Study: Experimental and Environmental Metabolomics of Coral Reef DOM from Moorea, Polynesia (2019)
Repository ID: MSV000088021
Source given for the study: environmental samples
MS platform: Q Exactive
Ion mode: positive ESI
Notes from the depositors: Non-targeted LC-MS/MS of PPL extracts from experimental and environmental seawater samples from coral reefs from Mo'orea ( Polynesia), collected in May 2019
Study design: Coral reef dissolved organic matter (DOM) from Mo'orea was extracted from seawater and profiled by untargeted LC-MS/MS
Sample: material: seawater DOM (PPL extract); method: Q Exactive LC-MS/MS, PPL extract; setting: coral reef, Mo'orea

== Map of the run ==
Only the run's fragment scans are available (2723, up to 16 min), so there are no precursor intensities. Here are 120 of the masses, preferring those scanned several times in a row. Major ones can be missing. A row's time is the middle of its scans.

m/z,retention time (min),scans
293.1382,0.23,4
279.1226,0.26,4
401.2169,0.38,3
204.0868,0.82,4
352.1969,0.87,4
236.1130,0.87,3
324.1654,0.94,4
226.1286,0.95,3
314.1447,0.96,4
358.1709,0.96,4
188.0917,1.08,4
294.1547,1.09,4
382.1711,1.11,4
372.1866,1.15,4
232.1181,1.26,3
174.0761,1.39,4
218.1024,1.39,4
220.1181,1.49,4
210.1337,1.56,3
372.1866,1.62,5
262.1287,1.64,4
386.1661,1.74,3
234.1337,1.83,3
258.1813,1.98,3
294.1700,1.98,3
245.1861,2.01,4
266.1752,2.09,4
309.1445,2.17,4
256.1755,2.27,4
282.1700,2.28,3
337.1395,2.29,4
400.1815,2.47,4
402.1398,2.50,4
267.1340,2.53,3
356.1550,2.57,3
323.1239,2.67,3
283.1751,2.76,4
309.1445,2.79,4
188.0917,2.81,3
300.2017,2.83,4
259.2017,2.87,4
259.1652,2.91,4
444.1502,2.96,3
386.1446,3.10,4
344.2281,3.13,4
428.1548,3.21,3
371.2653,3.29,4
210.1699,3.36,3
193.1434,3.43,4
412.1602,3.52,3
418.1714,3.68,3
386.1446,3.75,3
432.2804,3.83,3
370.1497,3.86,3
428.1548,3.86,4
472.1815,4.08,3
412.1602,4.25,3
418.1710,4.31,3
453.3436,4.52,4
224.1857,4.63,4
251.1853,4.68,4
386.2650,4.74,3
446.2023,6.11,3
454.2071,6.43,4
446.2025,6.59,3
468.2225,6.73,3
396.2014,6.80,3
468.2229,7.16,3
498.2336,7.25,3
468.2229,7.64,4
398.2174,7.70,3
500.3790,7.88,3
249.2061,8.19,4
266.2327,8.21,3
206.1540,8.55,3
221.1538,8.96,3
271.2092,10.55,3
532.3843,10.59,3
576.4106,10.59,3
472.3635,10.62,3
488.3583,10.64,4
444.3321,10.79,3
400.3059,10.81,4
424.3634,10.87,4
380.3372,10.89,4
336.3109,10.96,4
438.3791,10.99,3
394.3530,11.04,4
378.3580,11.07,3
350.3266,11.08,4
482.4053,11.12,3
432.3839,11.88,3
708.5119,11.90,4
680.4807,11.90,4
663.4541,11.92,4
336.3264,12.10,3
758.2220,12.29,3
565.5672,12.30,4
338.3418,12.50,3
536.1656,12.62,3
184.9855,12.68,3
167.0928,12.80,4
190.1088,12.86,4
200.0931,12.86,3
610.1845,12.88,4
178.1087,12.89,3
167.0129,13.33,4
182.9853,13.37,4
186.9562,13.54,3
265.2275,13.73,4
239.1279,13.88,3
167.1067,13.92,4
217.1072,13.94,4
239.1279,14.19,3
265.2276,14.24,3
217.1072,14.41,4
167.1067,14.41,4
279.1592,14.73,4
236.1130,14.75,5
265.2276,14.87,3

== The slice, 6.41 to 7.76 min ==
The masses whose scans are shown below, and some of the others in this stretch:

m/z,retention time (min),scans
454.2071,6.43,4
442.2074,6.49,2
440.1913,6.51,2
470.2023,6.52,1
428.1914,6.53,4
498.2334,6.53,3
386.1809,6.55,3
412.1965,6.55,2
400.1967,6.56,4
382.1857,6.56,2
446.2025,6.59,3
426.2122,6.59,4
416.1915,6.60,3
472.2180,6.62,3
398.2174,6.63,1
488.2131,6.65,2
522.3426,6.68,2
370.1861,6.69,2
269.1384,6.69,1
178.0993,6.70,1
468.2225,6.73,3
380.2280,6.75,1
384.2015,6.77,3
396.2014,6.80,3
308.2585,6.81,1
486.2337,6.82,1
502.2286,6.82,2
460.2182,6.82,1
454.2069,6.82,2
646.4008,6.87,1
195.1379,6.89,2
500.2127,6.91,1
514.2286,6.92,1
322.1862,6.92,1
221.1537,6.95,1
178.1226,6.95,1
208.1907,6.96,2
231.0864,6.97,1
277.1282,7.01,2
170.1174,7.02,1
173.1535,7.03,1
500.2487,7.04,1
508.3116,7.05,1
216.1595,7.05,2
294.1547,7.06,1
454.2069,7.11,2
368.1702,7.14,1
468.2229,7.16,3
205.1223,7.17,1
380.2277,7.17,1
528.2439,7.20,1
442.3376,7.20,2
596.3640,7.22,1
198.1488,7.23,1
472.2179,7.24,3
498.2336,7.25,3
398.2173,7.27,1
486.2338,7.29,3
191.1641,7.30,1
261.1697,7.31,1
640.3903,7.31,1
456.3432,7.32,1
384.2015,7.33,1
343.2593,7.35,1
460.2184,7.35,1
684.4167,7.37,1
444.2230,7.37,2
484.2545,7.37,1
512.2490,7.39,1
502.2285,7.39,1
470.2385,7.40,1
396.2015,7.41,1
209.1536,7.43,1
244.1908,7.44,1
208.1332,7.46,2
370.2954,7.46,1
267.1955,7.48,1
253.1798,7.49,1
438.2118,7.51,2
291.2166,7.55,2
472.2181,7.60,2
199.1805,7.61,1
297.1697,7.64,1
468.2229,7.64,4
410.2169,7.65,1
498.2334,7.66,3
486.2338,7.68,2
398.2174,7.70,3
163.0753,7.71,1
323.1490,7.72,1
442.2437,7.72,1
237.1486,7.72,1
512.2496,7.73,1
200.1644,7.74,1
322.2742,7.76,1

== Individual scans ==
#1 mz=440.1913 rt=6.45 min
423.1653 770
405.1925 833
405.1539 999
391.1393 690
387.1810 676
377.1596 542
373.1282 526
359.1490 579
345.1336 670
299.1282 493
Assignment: Ion C21H30NO9+, likely [M+NH4]+ of C21H26O9; structure open.
Peak assignments:
423.1653 C21H27O9+ (loss of NH3)
405.1539 C21H25O8+ (loss of H2O + NH3)
391.1393 C20H23O8+
377.1596 C20H25O7+ (loss of CH5NO2)
373.1282 C20H21O7+
359.1490 C20H23O6+
345.1336 C19H21O6+
299.1282 C18H19O4+

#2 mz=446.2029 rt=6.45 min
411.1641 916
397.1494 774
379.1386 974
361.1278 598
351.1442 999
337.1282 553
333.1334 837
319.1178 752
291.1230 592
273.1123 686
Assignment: Ion C20H32NO10+, likely [M+NH4]+ of C20H28O10; structure open.
Peak assignments:
411.1641 C20H27O9+ (loss of H2O + NH3)
397.1494 C19H25O9+
379.1386 C19H23O8+
361.1278 C19H21O7+
351.1442 C18H23O7+
337.1282 C17H21O7+
333.1334 C18H21O6+
319.1178 C17H19O6+

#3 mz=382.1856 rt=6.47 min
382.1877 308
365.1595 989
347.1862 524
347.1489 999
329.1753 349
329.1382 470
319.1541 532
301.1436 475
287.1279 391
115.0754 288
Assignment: Composition C19H28NO7+; not identified further.
Peak assignments:
382.1877 precursor
365.1595 C19H25O7+ (loss of NH3)
347.1489 C19H23O6+ (loss of H2O + NH3)
329.1382 C19H21O5+ (loss of 2 H2O + NH3)
319.1541 C18H23O5+ (loss of CH5NO2)
301.1436 C18H21O4+
287.1279 C17H19O4+
115.0754 C6H11O2+

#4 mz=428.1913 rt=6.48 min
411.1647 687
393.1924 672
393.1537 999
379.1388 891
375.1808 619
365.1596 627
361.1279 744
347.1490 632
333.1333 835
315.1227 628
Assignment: Ion C20H30NO9+, likely [M+NH4]+ of C20H26O9; structure open.
Peak assignments:
411.1647 C20H27O9+ (loss of NH3)
393.1537 C20H25O8+ (loss of H2O + NH3)
379.1388 C19H23O8+
365.1596 C19H25O7+ (loss of CH5NO2)
361.1279 C19H21O7+
347.1490 C19H23O6+
333.1333 C18H21O6+
315.1227 C18H19O5+

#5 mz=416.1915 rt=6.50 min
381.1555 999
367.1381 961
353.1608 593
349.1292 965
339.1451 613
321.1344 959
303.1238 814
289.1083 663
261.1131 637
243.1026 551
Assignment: Ion C19H30NO9+, likely [M+NH4]+ of C19H26O9; structure open.
Peak assignments:
381.1555 C19H25O8+ (loss of H2O + NH3)
367.1381 C18H23O8+
353.1608 C18H25O7+ (loss of CH5NO2)
349.1292 C18H21O7+
339.1451 C17H23O7+ (loss of C2H7NO2)
321.1344 C17H21O6+
303.1238 C17H19O5+
289.1083 C16H17O5+

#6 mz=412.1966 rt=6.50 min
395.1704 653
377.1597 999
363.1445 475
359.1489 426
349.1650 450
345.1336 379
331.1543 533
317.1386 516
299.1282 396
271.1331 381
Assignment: Ion C20H30NO8+, likely [M+NH4]+ of C20H26O8; structure open.
Peak assignments:
395.1704 C20H27O8+ (loss of NH3)
377.1597 C20H25O7+ (loss of H2O + NH3)
363.1445 C19H23O7+
359.1489 C20H23O6+ (loss of 2 H2O + NH3)
349.1650 C19H25O6+ (loss of CH5NO2)
345.1336 C19H21O6+
331.1543 C19H23O5+
317.1386 C18H21O5+
299.1282 C18H19O4+
271.1331 C17H19O3+

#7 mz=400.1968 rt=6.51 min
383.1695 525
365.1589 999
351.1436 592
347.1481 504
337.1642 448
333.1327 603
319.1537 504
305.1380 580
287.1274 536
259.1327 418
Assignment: Ion C19H30NO8+, likely [M+NH4]+ of C19H26O8; structure open.
Peak assignments:
383.1695 C19H27O8+ (loss of NH3)
365.1589 C19H25O7+ (loss of H2O + NH3)
351.1436 C18H23O7+
337.1642 C18H25O6+ (loss of CH5NO2)
333.1327 C18H21O6+
319.1537 C18H23O5+
305.1380 C17H21O5+
287.1274 C17H19O4+
259.1327 C16H19O3+

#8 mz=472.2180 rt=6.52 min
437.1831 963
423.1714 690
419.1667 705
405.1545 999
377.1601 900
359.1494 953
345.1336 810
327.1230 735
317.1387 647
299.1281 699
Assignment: Ion C22H34NO10+, likely [M+NH4]+ of C22H30O10; structure open.
Peak assignments:
405.1545 C21H25O8+
377.1601 C20H25O7+
359.1494 C20H23O6+
345.1336 C19H21O6+
327.1230 C19H19O5+

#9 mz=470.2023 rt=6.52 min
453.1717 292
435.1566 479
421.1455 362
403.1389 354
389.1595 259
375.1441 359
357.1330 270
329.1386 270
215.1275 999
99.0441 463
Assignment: Ion C22H32NO10+, likely [M+NH4]+ of C22H28O10; structure open.
Peak assignments:
403.1389 C21H23O8+
389.1595 C21H25O7+
375.1441 C20H23O7+
357.1330 C20H21O6+
329.1386 C19H21O5+
215.1275 C11H19O4+
99.0441 C5H7O2+

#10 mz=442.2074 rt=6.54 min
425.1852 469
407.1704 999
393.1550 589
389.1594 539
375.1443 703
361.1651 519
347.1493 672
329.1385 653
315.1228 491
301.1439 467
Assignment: Ion C21H32NO9+, likely [M+NH4]+ of C21H28O9; structure open.
Peak assignments:
407.1704 C21H27O8+ (loss of H2O + NH3)
393.1550 C20H25O8+
389.1594 C21H25O7+ (loss of 2 H2O + NH3)
375.1443 C20H23O7+
361.1651 C20H25O6+
347.1493 C19H23O6+
329.1385 C19H21O5+
315.1228 C18H19O5+
301.1439 C18H21O4+

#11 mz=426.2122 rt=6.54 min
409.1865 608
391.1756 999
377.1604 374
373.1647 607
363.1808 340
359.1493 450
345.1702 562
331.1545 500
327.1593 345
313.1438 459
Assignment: Composition C21H32NO8+; not identified further.
Peak assignments:
409.1865 C21H29O8+ (loss of NH3)
391.1756 C21H27O7+ (loss of H2O + NH3)
377.1604 C20H25O7+
373.1647 C21H25O6+ (loss of 2 H2O + NH3)
363.1808 C20H27O6+ (loss of CH5NO2)
359.1493 C20H23O6+
345.1702 C20H25O5+
331.1545 C19H23O5+
327.1593 C20H23O4+
313.1438 C19H21O4+

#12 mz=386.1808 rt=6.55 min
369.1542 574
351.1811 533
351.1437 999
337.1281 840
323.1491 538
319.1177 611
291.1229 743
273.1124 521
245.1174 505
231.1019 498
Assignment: Ion C18H28NO8+, likely [M+NH4]+ of C18H24O8; structure open.
Peak assignments:
369.1542 C18H25O8+ (loss of NH3)
351.1437 C18H23O7+ (loss of H2O + NH3)
337.1281 C17H21O7+
323.1491 C17H23O6+ (loss of CH5NO2)
319.1177 C17H19O6+
291.1229 C16H19O5+
273.1124 C16H17O4+
245.1174 C15H17O3+

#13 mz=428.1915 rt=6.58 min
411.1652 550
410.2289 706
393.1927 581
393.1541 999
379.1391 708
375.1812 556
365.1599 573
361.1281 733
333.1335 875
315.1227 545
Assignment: Ion C20H30NO9+, likely [M+NH4]+ of C20H26O9; structure open.
Peak assignments:
411.1652 C20H27O9+ (loss of NH3)
393.1541 C20H25O8+ (loss of H2O + NH3)
379.1391 C19H23O8+
365.1599 C19H25O7+ (loss of CH5NO2)
361.1281 C19H21O7+
333.1335 C18H21O6+
315.1227 C18H19O5+

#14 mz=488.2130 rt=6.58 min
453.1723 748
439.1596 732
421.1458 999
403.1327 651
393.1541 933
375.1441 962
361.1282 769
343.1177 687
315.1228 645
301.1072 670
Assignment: Ion C22H34NO11+, likely [M+NH4]+ of C22H30O11; structure open.
Peak assignments:
439.1596 C21H27O10+
393.1541 C20H25O8+
375.1441 C20H23O7+
361.1282 C19H21O7+
343.1177 C19H19O6+

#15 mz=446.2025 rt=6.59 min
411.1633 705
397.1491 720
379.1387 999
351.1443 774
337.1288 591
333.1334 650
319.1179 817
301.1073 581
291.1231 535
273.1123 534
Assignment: Ion C20H32NO10+, likely [M+NH4]+ of C20H28O10; structure open.
Peak assignments:
397.1491 C19H25O9+
379.1387 C19H23O8+
351.1443 C18H23O7+
337.1288 C17H21O7+
333.1334 C18H21O6+
319.1179 C17H19O6+
301.1073 C17H17O5+

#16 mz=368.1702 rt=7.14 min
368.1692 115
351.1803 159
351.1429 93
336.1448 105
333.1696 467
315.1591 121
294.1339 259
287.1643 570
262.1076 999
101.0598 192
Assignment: Tentative composition C18H26NO7+.
Peak assignments:
368.1692 precursor
336.1448 C17H22NO6+ (loss of CH4O)
294.1339 C15H20NO5+ (loss of C3H6O2)
262.1076 C14H16NO4+
101.0598 C5H9O2+

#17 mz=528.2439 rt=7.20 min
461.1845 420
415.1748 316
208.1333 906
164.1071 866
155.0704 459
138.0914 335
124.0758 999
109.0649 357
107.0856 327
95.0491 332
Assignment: Tentative composition C25H38NO11+.
Peak assignments:
415.1748 C23H27O7+
208.1333 C12H18NO2+
164.1071 C10H14NO+
155.0704 C8H11O3+
109.0649 C7H9O+
107.0856 C8H11+
95.0491 C6H7O+

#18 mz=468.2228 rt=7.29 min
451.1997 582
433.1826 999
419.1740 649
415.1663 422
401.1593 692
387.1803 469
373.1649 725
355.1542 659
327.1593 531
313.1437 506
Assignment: Ion C23H34NO9+, likely [M+NH4]+ of C23H30O9; structure open.
Peak assignments:
401.1593 C22H25O7+
387.1803 C22H27O6+
373.1649 C21H25O6+
355.1542 C21H23O5+
327.1593 C20H23O4+

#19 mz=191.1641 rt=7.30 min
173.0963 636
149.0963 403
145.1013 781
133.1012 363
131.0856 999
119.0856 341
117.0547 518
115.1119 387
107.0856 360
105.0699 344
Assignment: Ion C10H23O3+, likely [M+H]+ of C10H22O3; structure open.

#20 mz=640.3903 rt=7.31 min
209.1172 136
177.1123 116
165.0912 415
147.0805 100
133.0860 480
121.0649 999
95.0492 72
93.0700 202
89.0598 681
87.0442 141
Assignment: [M+NH4]+ of C30H54O13, probably OCCOCCOCCOCCOCCOCCOCCOCCOCCOCCOCCOCCOc1ccccc1.
Peak assignments:
209.1172 C12H17O3+
177.1123 C8H17O4+
165.0912 C10H13O2+
147.0805 C10H11O+
133.0860 C6H13O3+
121.0649 C8H9O+
95.0492 C6H7O+
93.0700 C7H9+
89.0598 C4H9O2+
87.0442 C4H7O2+
Possible structures for C30H54O13 [M+NH4]+ (probability):
OCCOCCOCCOCCOCCOCCOCCOCCOCCOCCOCCOCCOc1ccccc1, p=75%
something else, p=25%

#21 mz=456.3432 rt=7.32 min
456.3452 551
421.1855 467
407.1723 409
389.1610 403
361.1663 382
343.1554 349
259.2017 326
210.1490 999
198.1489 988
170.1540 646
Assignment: Ion C24H46N3O5+, likely [M+H]+ of C24H45N3O5; structure open. Much of the strong signal is not assigned to this ion.

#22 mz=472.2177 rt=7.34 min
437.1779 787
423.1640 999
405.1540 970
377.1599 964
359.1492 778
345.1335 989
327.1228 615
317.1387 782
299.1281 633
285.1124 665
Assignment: Ion C22H34NO10+, likely [M+NH4]+ of C22H30O10; structure open.
Peak assignments:
405.1540 C21H25O8+
377.1599 C20H25O7+
359.1492 C20H23O6+
345.1335 C19H21O6+
327.1228 C19H19O5+

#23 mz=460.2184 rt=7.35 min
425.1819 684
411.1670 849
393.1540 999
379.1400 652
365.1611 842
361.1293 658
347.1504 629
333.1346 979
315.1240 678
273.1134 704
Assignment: Ion C21H34NO10+, likely [M+NH4]+ of C21H30O10; structure open.
Peak assignments:
425.1819 C21H29O9+ (loss of H2O + NH3)
393.1540 C20H25O8+
379.1400 C19H23O8+
361.1293 C19H21O7+

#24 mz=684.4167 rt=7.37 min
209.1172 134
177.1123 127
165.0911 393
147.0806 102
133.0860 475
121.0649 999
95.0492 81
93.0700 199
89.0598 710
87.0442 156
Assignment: Tentatively OCCOCCOCCOCCOCCOCCOCCOCCOCCOCCOCCOCCOCCOc1ccccc1 (C32H58O14, [M+NH4]+). Likely class: Phenol ethers.
Peak assignments:
209.1172 C12H17O3+
177.1123 C8H17O4+
165.0911 C10H13O2+
147.0806 C10H11O+
133.0860 C6H13O3+
121.0649 C8H9O+
95.0492 C6H7O+
93.0700 C7H9+
89.0598 C4H9O2+
87.0442 C4H7O2+
Possible structures for C32H58O14 [M+NH4]+ (probability):
OCCOCCOCCOCCOCCOCCOCCOCCOCCOCCOCCOCCOCCOc1ccccc1, p=61%
something else, p=39%

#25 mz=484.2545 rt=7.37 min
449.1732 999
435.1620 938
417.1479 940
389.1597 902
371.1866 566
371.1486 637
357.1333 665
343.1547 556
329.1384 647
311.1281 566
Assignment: Composition C24H38NO9+; not identified further.

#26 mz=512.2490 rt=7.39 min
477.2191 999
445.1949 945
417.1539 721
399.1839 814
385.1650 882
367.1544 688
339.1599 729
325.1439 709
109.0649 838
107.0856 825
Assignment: Composition C25H38NO10+; not identified further. This scan alone may not settle the call.
Peak assignments:
445.1949 C20H31NO10+•
417.1539 C22H25O8+
385.1650 C22H25O6+
367.1544 C22H23O5+
109.0649 C7H9O+
107.0856 C8H11+

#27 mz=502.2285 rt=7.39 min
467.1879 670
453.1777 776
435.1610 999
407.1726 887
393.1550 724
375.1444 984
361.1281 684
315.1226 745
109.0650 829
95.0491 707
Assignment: Composition C23H36NO11+; not identified further. Another ion of the same compound would help confirm this.
Peak assignments:
393.1550 C20H25O8+
375.1444 C20H23O7+
109.0650 C7H9O+
95.0491 C6H7O+

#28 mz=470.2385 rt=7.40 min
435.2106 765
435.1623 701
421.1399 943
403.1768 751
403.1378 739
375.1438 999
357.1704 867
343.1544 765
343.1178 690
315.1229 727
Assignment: Ion C23H36NO9+, likely [M+NH4]+ of C23H32O9; structure open. Much of the strong signal is not assigned to this ion.

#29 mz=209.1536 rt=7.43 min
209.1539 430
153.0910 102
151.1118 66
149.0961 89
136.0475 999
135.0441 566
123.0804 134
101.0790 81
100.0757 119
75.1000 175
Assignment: Ion C13H21O2+, likely [M+H]+ of C13H20O2; structure open.

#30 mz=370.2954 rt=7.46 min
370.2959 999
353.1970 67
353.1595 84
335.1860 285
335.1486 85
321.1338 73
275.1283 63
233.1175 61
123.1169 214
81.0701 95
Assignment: Tentative composition C21H40NO4+.

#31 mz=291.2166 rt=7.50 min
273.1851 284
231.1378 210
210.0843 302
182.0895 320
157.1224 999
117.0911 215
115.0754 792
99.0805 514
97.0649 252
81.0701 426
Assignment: Tentative composition C15H31O5+. This scan alone may not settle the call.
Peak assignments:
157.1224 C9H17O2+
117.0911 C6H13O2+
115.0754 C6H11O2+
99.0805 C6H11O+
97.0649 C6H9O+
81.0701 C6H9+

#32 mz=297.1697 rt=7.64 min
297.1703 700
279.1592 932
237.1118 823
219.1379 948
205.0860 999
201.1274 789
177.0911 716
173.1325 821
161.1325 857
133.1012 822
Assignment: Ion C16H25O5+, likely [M+H]+ of C16H24O5; structure open.
Peak assignments:
297.1703 precursor
279.1592 C16H23O4+ (loss of H2O)
237.1118 C13H17O4+ (loss of C3H8O)
219.1379 C14H19O2+ (loss of C2H6O3)
201.1274 C14H17O+
177.0911 C11H13O2+
173.1325 C13H17+
161.1325 C12H17+
133.1012 C10H13+

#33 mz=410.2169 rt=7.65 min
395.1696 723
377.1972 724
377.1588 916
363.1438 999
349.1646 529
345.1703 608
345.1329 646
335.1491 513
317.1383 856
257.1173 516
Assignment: Ion C21H32NO7+, likely [M+NH4]+ of C21H28O7; structure open. This scan alone may not settle the call.
Peak assignments:
349.1646 C19H25O6+ (loss of C2H7NO)
345.1703 C20H25O5+
335.1491 C18H23O6+ (loss of C3H9NO)
317.1383 C18H21O5+

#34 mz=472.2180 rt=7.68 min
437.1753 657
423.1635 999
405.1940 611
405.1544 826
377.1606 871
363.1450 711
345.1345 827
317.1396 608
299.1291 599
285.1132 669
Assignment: Ion C22H34NO10+, likely [M+NH4]+ of C22H30O10; structure open.
Peak assignments:
405.1544 C21H25O8+
377.1606 C20H25O7+
363.1450 C19H23O7+
345.1345 C19H21O6+

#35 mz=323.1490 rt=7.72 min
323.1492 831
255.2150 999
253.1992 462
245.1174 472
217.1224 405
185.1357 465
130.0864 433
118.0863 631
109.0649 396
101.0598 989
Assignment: Ion C17H23O6+, likely [M+H]+ of C17H22O6; structure open.
Peak assignments:
323.1492 precursor
245.1174 C15H17O3+ (loss of C2H6O3)
217.1224 C14H17O2+
109.0649 C7H9O+
101.0598 C5H9O2+

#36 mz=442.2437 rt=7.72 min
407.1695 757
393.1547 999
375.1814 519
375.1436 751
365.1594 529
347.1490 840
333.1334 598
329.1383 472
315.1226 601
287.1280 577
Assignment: Ion C22H36NO8+, likely [M+NH4]+ of C22H32O8; structure open. Much of the strong signal is not assigned to this ion.

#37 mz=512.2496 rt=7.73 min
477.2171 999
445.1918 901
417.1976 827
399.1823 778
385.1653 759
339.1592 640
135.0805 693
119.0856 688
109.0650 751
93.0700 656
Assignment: Ion C25H38NO10+, likely [M+NH4]+ of C25H34O10; structure open.
Peak assignments:
385.1653 C22H25O6+
135.0805 C9H11O+
119.0856 C9H11+
109.0650 C7H9O+
93.0700 C7H9+

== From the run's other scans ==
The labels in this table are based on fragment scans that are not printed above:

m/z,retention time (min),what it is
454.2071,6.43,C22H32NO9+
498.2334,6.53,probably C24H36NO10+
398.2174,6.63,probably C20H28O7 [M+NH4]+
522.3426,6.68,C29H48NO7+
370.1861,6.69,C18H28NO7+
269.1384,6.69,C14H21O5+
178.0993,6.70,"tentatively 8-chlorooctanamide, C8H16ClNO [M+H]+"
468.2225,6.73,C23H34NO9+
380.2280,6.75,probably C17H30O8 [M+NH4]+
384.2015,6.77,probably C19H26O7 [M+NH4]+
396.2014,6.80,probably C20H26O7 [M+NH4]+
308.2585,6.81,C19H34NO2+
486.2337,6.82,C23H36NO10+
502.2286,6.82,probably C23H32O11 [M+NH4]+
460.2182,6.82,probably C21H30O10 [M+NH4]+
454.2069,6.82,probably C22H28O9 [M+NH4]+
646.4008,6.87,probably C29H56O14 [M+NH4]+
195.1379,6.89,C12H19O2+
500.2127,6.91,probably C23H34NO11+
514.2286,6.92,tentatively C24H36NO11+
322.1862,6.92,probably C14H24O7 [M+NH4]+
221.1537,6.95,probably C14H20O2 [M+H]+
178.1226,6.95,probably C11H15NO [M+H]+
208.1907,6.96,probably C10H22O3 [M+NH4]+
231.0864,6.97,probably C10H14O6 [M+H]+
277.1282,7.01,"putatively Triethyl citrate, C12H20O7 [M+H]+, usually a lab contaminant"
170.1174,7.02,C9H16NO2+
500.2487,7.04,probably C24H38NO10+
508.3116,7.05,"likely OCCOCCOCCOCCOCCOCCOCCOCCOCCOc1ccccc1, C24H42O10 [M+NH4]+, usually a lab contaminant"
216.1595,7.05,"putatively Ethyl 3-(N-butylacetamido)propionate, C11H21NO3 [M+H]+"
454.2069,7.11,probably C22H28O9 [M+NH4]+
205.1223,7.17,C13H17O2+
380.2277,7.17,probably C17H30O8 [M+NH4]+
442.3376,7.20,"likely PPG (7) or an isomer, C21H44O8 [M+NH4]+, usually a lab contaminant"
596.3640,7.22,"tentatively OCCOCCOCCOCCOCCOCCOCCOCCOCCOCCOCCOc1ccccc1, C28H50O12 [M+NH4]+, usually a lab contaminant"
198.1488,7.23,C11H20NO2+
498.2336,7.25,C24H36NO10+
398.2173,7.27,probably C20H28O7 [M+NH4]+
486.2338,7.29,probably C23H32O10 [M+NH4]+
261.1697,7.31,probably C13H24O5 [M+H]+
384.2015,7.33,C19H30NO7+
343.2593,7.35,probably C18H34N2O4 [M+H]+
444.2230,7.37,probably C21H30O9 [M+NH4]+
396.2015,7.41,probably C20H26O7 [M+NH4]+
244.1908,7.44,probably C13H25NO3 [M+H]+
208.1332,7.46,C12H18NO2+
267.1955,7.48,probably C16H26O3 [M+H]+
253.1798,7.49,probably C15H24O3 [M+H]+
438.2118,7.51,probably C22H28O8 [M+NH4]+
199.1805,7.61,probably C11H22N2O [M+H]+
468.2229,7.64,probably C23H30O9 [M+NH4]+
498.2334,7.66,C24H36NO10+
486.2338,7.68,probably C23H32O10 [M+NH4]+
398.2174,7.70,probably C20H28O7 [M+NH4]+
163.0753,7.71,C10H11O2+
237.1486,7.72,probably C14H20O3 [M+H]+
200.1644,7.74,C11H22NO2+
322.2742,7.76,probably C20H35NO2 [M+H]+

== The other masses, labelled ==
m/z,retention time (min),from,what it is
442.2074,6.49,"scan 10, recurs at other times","probably C21H28O9 [M+NH4]+ (perhaps background, or a peak's tail)"
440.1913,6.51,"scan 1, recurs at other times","probably C21H26O9 [M+NH4]+ (perhaps background, or a peak's tail)"
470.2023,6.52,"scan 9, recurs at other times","probably C22H28O10 [M+NH4]+ (perhaps background, or a peak's tail)"
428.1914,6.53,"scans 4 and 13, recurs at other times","probably C20H26O9 [M+NH4]+ (perhaps background, or a peak's tail)"
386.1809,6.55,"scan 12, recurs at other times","probably C18H24O8 [M+NH4]+ (perhaps background, or a peak's tail)"
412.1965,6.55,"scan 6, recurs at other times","probably C20H26O8 [M+NH4]+ (perhaps background, or a peak's tail)"
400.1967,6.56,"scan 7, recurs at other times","probably C19H26O8 [M+NH4]+ (perhaps background, or a peak's tail)"
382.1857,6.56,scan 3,C19H28NO7+
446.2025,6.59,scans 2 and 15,probably C20H28O10 [M+NH4]+
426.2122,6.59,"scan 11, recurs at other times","C21H32NO8+ (perhaps background, or a peak's tail)"
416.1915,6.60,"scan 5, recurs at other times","probably C19H26O9 [M+NH4]+ (perhaps background, or a peak's tail)"
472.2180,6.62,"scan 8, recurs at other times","probably C22H30O10 [M+NH4]+ (perhaps background, or a peak's tail)"
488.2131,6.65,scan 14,probably C22H30O11 [M+NH4]+
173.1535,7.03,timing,probably [M+H-H2O]+ of the molecule that gives 208.1907 (C10H22O3)
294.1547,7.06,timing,"probably [M+NH4]+ of the molecule that gives 277.1282 (putatively Triethyl citrate), usually a lab contaminant"
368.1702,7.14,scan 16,tentatively C18H26NO7+
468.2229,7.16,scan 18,probably C23H30O9 [M+NH4]+
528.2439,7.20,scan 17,tentatively C25H38NO11+
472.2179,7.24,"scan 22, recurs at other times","probably C22H30O10 [M+NH4]+ (perhaps background, or a peak's tail)"
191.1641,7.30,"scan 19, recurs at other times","probably C10H22O3 [M+H]+ (perhaps background, or a peak's tail)"
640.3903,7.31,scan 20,"likely OCCOCCOCCOCCOCCOCCOCCOCCOCCOCCOCCOCCOc1ccccc1, C30H54O13 [M+NH4]+, usually a lab contaminant"
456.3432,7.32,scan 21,probably C24H45N3O5 [M+H]+ (the spectrum may be mixed)
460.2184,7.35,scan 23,probably C21H30O10 [M+NH4]+
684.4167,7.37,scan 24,"tentatively OCCOCCOCCOCCOCCOCCOCCOCCOCCOCCOCCOCCOCCOc1ccccc1, C32H58O14 [M+NH4]+, usually a lab contaminant"
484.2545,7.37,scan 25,probably C24H38NO9+
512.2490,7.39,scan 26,probably C25H38NO10+
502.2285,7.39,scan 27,probably C23H36NO11+
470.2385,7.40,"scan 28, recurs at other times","probably C23H32O9 [M+NH4]+ (the spectrum may be mixed) (perhaps background, or a peak's tail)"
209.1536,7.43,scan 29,probably C13H20O2 [M+H]+
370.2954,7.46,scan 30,tentatively C21H40NO4+
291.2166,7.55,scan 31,tentatively C15H31O5+
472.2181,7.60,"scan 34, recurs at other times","probably C22H30O10 [M+NH4]+ (perhaps background, or a peak's tail)"
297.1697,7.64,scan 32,probably C16H24O5 [M+H]+
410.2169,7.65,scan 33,probably C21H28O7 [M+NH4]+
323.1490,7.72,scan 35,probably C17H22O6 [M+H]+
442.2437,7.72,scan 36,probably C22H32O8 [M+NH4]+ (the spectrum may be mixed)
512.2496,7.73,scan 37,probably C25H34O10 [M+NH4]+

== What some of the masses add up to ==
- At 6.96 min, 2 masses probably come from one molecule, C10H22O3: 208.1907 [M+NH4]+ and 173.1535 [M+H-H2O]+.
- At 7.01 min, 2 masses probably come from one molecule, putatively Triethyl citrate (C12H20O7), usually a lab contaminant: 277.1282 [M+H]+ and 294.1547 [M+NH4]+.